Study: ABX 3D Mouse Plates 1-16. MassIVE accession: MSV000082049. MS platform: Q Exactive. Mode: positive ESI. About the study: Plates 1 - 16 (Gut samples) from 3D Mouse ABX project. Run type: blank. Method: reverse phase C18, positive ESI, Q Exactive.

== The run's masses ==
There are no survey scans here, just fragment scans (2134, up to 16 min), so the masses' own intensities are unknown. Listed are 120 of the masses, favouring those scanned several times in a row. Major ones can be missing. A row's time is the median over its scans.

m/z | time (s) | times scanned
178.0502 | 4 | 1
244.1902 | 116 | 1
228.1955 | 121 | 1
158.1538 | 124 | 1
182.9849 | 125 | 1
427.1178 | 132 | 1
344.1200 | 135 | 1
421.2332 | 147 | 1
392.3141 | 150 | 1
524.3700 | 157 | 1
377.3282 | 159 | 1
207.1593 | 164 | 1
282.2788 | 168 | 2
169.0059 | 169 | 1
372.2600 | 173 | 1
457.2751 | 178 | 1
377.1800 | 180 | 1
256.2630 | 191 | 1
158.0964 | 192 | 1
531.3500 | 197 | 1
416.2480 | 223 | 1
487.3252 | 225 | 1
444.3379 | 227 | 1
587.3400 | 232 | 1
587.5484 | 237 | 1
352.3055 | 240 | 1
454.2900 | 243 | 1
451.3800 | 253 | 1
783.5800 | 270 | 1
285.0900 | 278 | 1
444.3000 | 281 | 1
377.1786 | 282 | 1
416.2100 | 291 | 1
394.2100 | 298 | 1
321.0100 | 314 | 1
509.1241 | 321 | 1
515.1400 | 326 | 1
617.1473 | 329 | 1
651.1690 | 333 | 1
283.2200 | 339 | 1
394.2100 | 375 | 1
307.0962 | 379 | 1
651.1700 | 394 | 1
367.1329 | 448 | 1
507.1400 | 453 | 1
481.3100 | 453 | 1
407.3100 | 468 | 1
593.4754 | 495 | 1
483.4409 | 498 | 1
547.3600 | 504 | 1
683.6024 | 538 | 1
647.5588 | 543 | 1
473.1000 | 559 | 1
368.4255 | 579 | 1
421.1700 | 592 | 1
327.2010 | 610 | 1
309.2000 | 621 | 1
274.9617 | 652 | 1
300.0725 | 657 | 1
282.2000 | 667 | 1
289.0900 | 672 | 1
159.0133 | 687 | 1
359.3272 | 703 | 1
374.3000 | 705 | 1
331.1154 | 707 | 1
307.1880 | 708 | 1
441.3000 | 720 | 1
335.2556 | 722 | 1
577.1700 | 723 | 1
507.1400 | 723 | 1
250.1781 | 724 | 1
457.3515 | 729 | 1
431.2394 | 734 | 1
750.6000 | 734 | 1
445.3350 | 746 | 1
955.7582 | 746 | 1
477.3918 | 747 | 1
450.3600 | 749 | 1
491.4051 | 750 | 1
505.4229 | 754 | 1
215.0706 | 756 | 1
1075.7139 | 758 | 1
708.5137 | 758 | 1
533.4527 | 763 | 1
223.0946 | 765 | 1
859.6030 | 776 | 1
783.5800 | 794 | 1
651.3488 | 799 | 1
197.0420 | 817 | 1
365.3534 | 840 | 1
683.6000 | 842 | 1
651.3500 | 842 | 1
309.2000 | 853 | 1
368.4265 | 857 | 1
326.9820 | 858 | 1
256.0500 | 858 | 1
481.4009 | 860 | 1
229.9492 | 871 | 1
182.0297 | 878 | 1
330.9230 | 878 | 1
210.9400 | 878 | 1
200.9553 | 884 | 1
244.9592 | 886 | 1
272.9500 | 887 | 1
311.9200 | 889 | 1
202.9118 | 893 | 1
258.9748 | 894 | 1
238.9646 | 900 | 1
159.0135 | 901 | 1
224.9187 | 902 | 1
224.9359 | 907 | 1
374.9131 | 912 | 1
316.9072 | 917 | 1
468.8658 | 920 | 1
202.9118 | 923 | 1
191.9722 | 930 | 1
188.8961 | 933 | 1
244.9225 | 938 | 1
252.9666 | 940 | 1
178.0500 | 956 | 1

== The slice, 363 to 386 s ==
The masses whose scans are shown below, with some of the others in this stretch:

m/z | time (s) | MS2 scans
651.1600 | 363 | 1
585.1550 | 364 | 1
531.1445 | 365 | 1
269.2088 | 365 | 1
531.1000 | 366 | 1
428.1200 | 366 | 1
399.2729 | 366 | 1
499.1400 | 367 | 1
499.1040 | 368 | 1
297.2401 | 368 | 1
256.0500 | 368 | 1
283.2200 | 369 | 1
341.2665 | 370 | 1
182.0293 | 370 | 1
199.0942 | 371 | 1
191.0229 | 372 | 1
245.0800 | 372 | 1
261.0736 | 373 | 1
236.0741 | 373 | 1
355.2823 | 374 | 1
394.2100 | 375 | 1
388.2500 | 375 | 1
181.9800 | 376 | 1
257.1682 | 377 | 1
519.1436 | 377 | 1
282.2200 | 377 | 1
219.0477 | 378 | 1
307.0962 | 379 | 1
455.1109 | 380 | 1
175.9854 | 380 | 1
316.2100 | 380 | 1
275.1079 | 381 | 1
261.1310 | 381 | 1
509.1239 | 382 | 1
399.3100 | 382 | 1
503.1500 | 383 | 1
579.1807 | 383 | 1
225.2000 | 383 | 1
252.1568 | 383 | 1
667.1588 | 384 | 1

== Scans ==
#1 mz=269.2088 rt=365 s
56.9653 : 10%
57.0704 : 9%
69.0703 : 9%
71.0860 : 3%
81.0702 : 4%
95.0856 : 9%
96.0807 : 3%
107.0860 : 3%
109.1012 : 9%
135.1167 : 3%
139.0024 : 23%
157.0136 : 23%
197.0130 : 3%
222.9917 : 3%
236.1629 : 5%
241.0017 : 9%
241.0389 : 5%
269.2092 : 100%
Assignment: Low-mass fragments fit 71.0860 C5H11+, 69.0703 C5H9+, 57.0704 C4H9+. No confident formula. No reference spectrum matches.

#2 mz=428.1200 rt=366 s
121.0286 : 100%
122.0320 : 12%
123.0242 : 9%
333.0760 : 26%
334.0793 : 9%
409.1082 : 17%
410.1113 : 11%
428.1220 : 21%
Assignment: Mass differences fit H2O to 410.1113. Formula candidates: C17H23N3O8P+, score 0.17. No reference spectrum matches.

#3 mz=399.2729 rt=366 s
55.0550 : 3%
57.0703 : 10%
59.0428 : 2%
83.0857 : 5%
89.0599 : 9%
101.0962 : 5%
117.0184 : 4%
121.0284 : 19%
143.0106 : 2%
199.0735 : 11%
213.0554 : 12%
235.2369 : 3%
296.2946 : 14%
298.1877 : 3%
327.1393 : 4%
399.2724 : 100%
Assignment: Low-mass fragments fit 89.0599 C4H9O2+, 83.0857 C6H11+, 57.0703 C4H9+, 55.0550 C4H7+. Possible markers: 89.0599 (polyethylene glycol unit). No confident formula. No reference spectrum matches.

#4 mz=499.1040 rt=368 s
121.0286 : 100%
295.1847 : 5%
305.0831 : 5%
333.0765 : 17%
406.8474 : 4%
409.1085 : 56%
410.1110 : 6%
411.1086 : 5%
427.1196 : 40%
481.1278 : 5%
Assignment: C28H19O9+; most likely C28H18O9 as [M+H]+. No structure assigned. (p = 0.72).
Annotated peaks: m/z 305.0831 C19H13O4+ | m/z 333.0765 C20H13O5+ | m/z 409.1085 C26H17O5+ (loss of C2H2O4) | m/z 427.1196 C26H19O6+ (loss of C2O3)

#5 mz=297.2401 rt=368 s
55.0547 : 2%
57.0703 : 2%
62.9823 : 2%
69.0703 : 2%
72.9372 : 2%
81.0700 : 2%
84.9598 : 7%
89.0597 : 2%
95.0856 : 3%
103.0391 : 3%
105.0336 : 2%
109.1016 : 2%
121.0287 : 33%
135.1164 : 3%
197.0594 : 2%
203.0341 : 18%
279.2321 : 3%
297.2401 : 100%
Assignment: Low-mass fragments fit 135.1164 C10H15+, 95.0856 C7H11+, 89.0597 C4H9O2+, 81.0700 C6H9+, 69.0703 C5H9+, 57.0703 C4H9+. No confident formula. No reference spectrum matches.

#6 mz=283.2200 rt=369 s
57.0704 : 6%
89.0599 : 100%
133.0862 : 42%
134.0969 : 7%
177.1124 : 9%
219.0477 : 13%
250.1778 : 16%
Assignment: Low-mass fragments fit 57.0704 C4H9+. No confident formula. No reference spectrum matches.

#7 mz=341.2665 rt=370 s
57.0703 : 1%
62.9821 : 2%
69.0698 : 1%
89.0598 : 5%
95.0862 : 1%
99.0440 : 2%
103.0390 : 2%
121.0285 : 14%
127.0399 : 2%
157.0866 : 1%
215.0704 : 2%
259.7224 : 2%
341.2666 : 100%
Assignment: Low-mass fragments fit 127.0399 C6H7O3+, 103.0390 C4H7O3+, 95.0862 C7H11+, 89.0598 C4H9O2+, 69.0698 C5H9+, 57.0703 C4H9+. Possible markers: 89.0598 (polyethylene glycol unit). Formula candidates: C18H38NaO4+, score 0.11. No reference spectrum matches.

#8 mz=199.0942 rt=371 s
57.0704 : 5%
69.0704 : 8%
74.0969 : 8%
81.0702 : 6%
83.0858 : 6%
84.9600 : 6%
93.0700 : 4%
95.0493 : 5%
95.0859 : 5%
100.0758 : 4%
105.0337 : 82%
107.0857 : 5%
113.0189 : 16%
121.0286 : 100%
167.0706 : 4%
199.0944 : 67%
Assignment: Low-mass fragments fit 83.0858 C6H11+, 69.0704 C5H9+. No confident formula. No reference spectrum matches.

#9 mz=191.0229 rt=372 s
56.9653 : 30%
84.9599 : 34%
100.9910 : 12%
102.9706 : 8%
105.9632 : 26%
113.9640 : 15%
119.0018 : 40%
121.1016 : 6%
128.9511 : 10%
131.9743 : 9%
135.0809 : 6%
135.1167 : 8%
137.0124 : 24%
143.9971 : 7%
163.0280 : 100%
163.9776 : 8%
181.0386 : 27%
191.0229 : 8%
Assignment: Likely calcium adduct ion: CaC5H11O5+. (p = 0.67)

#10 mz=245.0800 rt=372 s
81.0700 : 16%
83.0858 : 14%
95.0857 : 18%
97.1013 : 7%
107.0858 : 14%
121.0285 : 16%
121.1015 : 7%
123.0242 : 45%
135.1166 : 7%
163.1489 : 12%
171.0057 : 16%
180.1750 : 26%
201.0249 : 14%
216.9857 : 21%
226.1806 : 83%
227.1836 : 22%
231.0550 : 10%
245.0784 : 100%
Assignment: Low-mass fragments fit 121.1015 C9H13+, 107.0858 C8H11+, 95.0857 C7H11+, 83.0858 C6H11+, 81.0700 C6H9+. No confident formula. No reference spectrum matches.

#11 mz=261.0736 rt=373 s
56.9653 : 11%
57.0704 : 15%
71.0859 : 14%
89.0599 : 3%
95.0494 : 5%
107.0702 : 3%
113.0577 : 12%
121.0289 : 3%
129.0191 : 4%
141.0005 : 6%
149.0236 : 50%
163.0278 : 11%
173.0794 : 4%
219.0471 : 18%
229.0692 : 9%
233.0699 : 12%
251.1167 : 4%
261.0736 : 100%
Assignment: C12H14NaO5+; most likely C12H14O5 as [M+Na]+. No structure assigned. (p = 0.92). Likely class: Benzene and substituted derivatives.
Annotated peaks: m/z 57.0704 C4H9+ | m/z 71.0859 C5H11+ | m/z 89.0599 C4H9O2+ | m/z 95.0494 C6H7O+ | m/z 107.0702 C4H11O3+ | m/z 113.0577 C4H10NaO2+ | m/z 129.0191 C5H5O4+ | m/z 149.0236 C8H5O3+ | m/z 261.0736 C12H14NaO5+ precursor

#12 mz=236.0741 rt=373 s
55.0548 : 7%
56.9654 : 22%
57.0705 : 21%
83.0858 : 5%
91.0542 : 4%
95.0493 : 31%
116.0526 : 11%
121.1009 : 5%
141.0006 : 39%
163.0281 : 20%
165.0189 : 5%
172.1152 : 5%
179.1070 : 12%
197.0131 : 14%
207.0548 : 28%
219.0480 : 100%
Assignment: Tentatively Diphenylsulfone, O=S(=O)(c1ccccc1)c1ccccc1 or a related isomer (C12H10O2S, [M+NH4]+). (p = 0.69).
Possible structures for C12H10O2S [M+NH4]+ (probability): Diphenylsulfone, O=S(=O)(c1ccccc1)c1ccccc1 0.16 | other 0.84
Annotated peaks: m/z 55.0548 C4H7+ | m/z 57.0705 C4H9+ | m/z 83.0858 C6H11+ | m/z 91.0542 C7H7+ | m/z 95.0493 C6H7O+ | m/z 121.1009 C9H13+ | m/z 141.0006 C6H5O2S+ (loss of C6H9N) | m/z 219.0480 C12H11O2S+ (loss of NH3)

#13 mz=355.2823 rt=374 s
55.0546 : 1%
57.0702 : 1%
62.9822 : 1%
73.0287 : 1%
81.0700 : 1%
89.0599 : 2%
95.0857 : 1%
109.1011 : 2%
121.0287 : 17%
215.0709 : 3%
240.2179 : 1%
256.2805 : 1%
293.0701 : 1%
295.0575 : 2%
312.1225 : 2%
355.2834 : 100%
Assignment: Ion formula probably C21H39O4+. This spectrum alone may not be enough to confirm it. (p = 0.64).
Annotated peaks: m/z 55.0546 C4H7+ | m/z 57.0702 C4H9+ | m/z 73.0287 C3H5O2+ | m/z 81.0700 C6H9+ | m/z 95.0857 C7H11+ | m/z 109.1011 C8H13+ | m/z 355.2834 C21H39O4+ precursor

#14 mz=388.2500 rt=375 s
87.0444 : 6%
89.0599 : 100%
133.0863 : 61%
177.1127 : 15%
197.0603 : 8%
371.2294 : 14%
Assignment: Low-mass fragments fit 89.0599 C4H9O2+, 87.0444 C4H7O2+. Possible markers: 89.0599 (polyethylene glycol unit). No confident formula. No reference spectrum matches.

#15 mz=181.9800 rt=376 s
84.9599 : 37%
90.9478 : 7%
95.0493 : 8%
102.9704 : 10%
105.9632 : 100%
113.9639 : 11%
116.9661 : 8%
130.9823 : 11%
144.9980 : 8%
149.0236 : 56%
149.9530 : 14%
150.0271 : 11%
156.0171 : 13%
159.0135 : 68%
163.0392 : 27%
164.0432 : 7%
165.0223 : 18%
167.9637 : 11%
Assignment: Likely calcium adduct ion: CaC2H8NO4S+. (p = 0.70)

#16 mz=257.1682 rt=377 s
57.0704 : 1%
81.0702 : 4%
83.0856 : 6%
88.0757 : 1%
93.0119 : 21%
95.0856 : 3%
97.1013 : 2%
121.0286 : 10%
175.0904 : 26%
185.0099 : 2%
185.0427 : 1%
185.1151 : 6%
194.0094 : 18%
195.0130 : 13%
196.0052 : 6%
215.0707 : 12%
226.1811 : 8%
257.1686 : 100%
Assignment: Ion formula probably C13H25N2OS+.

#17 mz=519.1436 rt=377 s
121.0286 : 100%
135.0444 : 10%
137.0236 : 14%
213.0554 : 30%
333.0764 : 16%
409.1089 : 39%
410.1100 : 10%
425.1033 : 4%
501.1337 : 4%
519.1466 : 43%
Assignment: Formula candidates: C20H27N2O14+, score 0.25; C24H27N2O9S+, score 0.14. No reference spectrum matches.

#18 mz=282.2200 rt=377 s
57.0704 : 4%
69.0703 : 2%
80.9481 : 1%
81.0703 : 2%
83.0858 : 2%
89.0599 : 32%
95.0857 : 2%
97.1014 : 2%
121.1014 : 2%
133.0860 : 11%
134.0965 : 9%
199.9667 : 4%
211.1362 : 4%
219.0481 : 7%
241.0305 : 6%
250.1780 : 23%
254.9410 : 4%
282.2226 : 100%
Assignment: Low-mass fragments fit 134.0965 C9H12N+, 97.1014 C7H13+, 95.0857 C7H11+, 83.0858 C6H11+, 81.0703 C6H9+, 69.0703 C5H9+, 57.0704 C4H9+. No confident formula. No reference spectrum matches.

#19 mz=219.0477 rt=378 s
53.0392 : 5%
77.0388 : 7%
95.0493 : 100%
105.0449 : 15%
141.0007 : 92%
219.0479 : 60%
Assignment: Likely Diphenylsulfone, O=S(=O)(c1ccccc1)c1ccccc1 (C12H10O2S, [M+H]+). (p = 0.90). Likely class: Benzene and substituted derivatives.
Possible structures for C12H10O2S [M+H]+ (probability): Diphenylsulfone, O=S(=O)(c1ccccc1)c1ccccc1 0.90 | other 0.10
Annotated peaks: m/z 53.0392 C4H5+ | m/z 77.0388 C6H5+ phenyl | m/z 95.0493 C6H7O+ | m/z 141.0007 C6H5O2S+ (*S(=O)(=O)c1ccccc1) | m/z 219.0479 C12H11O2S+ precursor

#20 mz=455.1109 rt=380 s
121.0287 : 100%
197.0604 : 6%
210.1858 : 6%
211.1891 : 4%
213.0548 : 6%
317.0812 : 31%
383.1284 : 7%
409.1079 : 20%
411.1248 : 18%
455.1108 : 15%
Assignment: Ion formula probably C27H19O7+. (p = 0.53).
Annotated peaks: m/z 197.0604 C13H9O2+ | m/z 213.0548 C13H9O3+ | m/z 317.0812 C20H13O4+ | m/z 383.1284 C25H19O4+ (loss of C2O3) | m/z 409.1079 C26H17O5+ (loss of CH2O2) | m/z 411.1248 C26H19O5+ (loss of CO2) | m/z 455.1108 C27H19O7+ precursor

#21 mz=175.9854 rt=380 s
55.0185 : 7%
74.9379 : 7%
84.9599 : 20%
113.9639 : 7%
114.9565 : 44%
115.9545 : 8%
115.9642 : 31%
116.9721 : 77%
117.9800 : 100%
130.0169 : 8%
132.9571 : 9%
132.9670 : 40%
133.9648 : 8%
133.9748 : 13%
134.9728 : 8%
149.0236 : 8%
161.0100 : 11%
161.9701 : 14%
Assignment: Likely inorganic or metal-containing ion. (p = 0.80)

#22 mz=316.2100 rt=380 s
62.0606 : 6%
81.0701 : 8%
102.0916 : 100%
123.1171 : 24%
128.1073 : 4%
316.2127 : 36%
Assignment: C16H30NO5+; most likely C16H29NO5 as [M+H]+. No structure assigned. (p = 0.90). Likely class: Fatty Acyls.
Possible structures for C16H29NO5 [M+H]+ (probability): COC(=O)CCC(=O)OCCN1C(C)(C)CC(O)CC1(C)C 0.11 | CC1(C)CC(OC(=O)CCCC(=O)O)CC(C)(C)N1CCO (in silico) 0.03 | COC(=O)CCC(=O)OC1CC(C)(C)N(CCO)C(C)(C)C1 (in silico) 0.03 | other 0.83
Annotated peaks: m/z 62.0606 C2H8NO+ | m/z 81.0701 C6H9+ | m/z 102.0916 C5H12NO+ | m/z 123.1171 C9H15+ | m/z 128.1073 C7H14NO+ | m/z 316.2127 C16H30NO5+ precursor

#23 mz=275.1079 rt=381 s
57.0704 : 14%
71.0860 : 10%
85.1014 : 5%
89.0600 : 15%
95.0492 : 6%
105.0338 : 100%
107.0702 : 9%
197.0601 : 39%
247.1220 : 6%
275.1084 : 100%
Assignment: Mass differences fit C6H6 to 197.0601. Low-mass fragments fit 107.0702 C4H11O3+, 89.0600 C4H9O2+, 85.1014 C6H13+, 71.0860 C5H11+, 57.0704 C4H9+. Formula candidates: C19H15O2+, score 0.12. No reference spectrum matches.

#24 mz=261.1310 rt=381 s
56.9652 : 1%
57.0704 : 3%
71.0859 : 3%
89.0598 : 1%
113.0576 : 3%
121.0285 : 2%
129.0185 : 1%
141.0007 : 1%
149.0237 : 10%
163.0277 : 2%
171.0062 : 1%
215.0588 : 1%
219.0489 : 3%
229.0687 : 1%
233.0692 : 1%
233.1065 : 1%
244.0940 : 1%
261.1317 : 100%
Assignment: Low-mass fragments fit 89.0598 C4H9O2+, 71.0859 C5H11+, 57.0704 C4H9+. No confident formula. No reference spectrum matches.

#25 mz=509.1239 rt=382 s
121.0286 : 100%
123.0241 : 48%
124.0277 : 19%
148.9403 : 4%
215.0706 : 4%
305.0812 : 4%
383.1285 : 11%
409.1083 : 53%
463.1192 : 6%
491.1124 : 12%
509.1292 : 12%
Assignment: Mass differences fit H2O to 491.1124. Formula candidates: C22H25N2O10S+, score 0.20. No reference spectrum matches.

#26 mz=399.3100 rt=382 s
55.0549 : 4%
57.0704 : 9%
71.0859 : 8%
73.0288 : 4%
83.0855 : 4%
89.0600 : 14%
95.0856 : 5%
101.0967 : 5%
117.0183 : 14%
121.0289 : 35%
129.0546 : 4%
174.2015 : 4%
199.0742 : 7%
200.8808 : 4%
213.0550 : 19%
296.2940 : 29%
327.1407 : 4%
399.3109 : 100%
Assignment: Low-mass fragments fit 101.0967 C6H13O+, 95.0856 C7H11+, 89.0600 C4H9O2+, 83.0855 C6H11+, 73.0288 C3H5O2+, 71.0859 C5H11+, 57.0704 C4H9+, 55.0549 C4H7+. Possible markers: 89.0600 (polyethylene glycol unit). No confident formula. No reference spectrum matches.

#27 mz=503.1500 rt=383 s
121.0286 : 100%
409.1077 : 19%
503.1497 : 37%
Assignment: C32H23O6+; most likely C32H22O6 as [M+H]+. No structure assigned. (p = 0.89). Likely class: Benzene and substituted derivatives.
Annotated peaks: m/z 409.1077 C26H17O5+ (loss of C6H6O) | m/z 503.1497 C32H23O6+ precursor

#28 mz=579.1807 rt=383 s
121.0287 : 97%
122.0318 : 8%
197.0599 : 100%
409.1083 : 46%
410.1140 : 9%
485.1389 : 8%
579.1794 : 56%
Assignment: Ion formula probably C38H27O6+. (p = 0.51).
Annotated peaks: m/z 197.0599 C13H9O2+ | m/z 409.1083 C26H17O5+ | m/z 485.1389 C32H21O5+ (loss of C6H6O) | m/z 579.1794 C38H27O6+ precursor

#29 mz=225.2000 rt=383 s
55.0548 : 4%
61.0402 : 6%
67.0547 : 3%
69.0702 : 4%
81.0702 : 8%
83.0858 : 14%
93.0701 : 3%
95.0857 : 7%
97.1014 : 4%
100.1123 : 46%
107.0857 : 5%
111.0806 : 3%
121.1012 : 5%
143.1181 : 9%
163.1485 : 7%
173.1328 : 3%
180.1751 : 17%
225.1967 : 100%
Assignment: No confident formula. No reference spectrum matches.

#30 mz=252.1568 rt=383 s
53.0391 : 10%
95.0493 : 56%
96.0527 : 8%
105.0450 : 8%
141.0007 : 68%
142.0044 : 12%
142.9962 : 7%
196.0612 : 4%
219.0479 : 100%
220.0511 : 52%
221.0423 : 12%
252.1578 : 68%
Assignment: Low-mass fragments fit 53.0391 C4H5+. No confident formula. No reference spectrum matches.

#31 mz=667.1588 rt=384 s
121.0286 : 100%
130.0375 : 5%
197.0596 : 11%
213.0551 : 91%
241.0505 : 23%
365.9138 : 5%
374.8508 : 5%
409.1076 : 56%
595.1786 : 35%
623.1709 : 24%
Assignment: Mass differences fit CO2 to 623.1709. Formula candidates: C26H32N2NaO17+, score 0.09. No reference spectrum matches.

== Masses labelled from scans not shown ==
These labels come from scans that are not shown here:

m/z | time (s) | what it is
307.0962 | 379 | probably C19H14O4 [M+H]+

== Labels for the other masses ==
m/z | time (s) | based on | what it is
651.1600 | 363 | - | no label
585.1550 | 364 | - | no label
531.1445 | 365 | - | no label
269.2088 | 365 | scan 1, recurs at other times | no label (perhaps background, or a peak's tail)
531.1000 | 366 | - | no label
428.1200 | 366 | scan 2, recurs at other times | no label (perhaps background, or a peak's tail)
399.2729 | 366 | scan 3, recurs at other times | no label (perhaps background, or a peak's tail)
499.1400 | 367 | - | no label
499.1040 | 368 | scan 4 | probably C28H18O9 [M+H]+
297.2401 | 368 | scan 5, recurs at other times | no label (perhaps background, or a peak's tail)
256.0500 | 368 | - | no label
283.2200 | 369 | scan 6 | no label
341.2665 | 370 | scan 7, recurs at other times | no label (perhaps background, or a peak's tail)
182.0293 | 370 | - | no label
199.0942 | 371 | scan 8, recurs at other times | no label (perhaps background, or a peak's tail)
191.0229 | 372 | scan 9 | probably a calcium adduct ion
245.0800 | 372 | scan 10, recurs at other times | no label (perhaps background, or a peak's tail)
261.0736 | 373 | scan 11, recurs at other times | probably C12H14O5 [M+Na]+ (perhaps background, or a peak's tail)
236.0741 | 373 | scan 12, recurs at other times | tentatively Diphenylsulfone or an isomer, C12H10O2S [M+NH4]+, usually a lab contaminant (perhaps background, or a peak's tail)
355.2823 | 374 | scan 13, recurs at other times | tentatively C21H39O4+ (perhaps background, or a peak's tail)
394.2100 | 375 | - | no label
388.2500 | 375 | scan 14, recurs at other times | no label (perhaps background, or a peak's tail)
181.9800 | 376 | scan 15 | probably a calcium adduct ion
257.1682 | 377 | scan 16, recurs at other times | tentatively C13H25N2OS+ (perhaps background, or a peak's tail)
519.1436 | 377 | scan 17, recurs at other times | no label (perhaps background, or a peak's tail)
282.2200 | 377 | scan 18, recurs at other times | no label (perhaps background, or a peak's tail)
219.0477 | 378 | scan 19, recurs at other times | likely Diphenylsulfone, C12H10O2S [M+H]+, usually a lab contaminant (perhaps background, or a peak's tail)
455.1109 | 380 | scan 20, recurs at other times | tentatively C27H19O7+ (perhaps background, or a peak's tail)
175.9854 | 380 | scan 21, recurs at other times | probably an inorganic or metal-containing ion (perhaps background, or a peak's tail)
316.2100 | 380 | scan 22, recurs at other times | probably C16H29NO5 [M+H]+ (perhaps background, or a peak's tail)
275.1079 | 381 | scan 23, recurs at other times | no label (perhaps background, or a peak's tail)
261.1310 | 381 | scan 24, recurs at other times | no label (perhaps background, or a peak's tail)
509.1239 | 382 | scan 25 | no label
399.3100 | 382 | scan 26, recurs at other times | no label (perhaps background, or a peak's tail)
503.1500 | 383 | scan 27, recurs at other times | probably C32H22O6 [M+H]+ (perhaps background, or a peak's tail)
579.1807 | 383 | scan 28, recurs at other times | tentatively C38H27O6+ (perhaps background, or a peak's tail)
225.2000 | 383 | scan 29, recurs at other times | no label (perhaps background, or a peak's tail)
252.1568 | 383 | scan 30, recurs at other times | no label (perhaps background, or a peak's tail)
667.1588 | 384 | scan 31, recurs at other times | no label (perhaps background, or a peak's tail)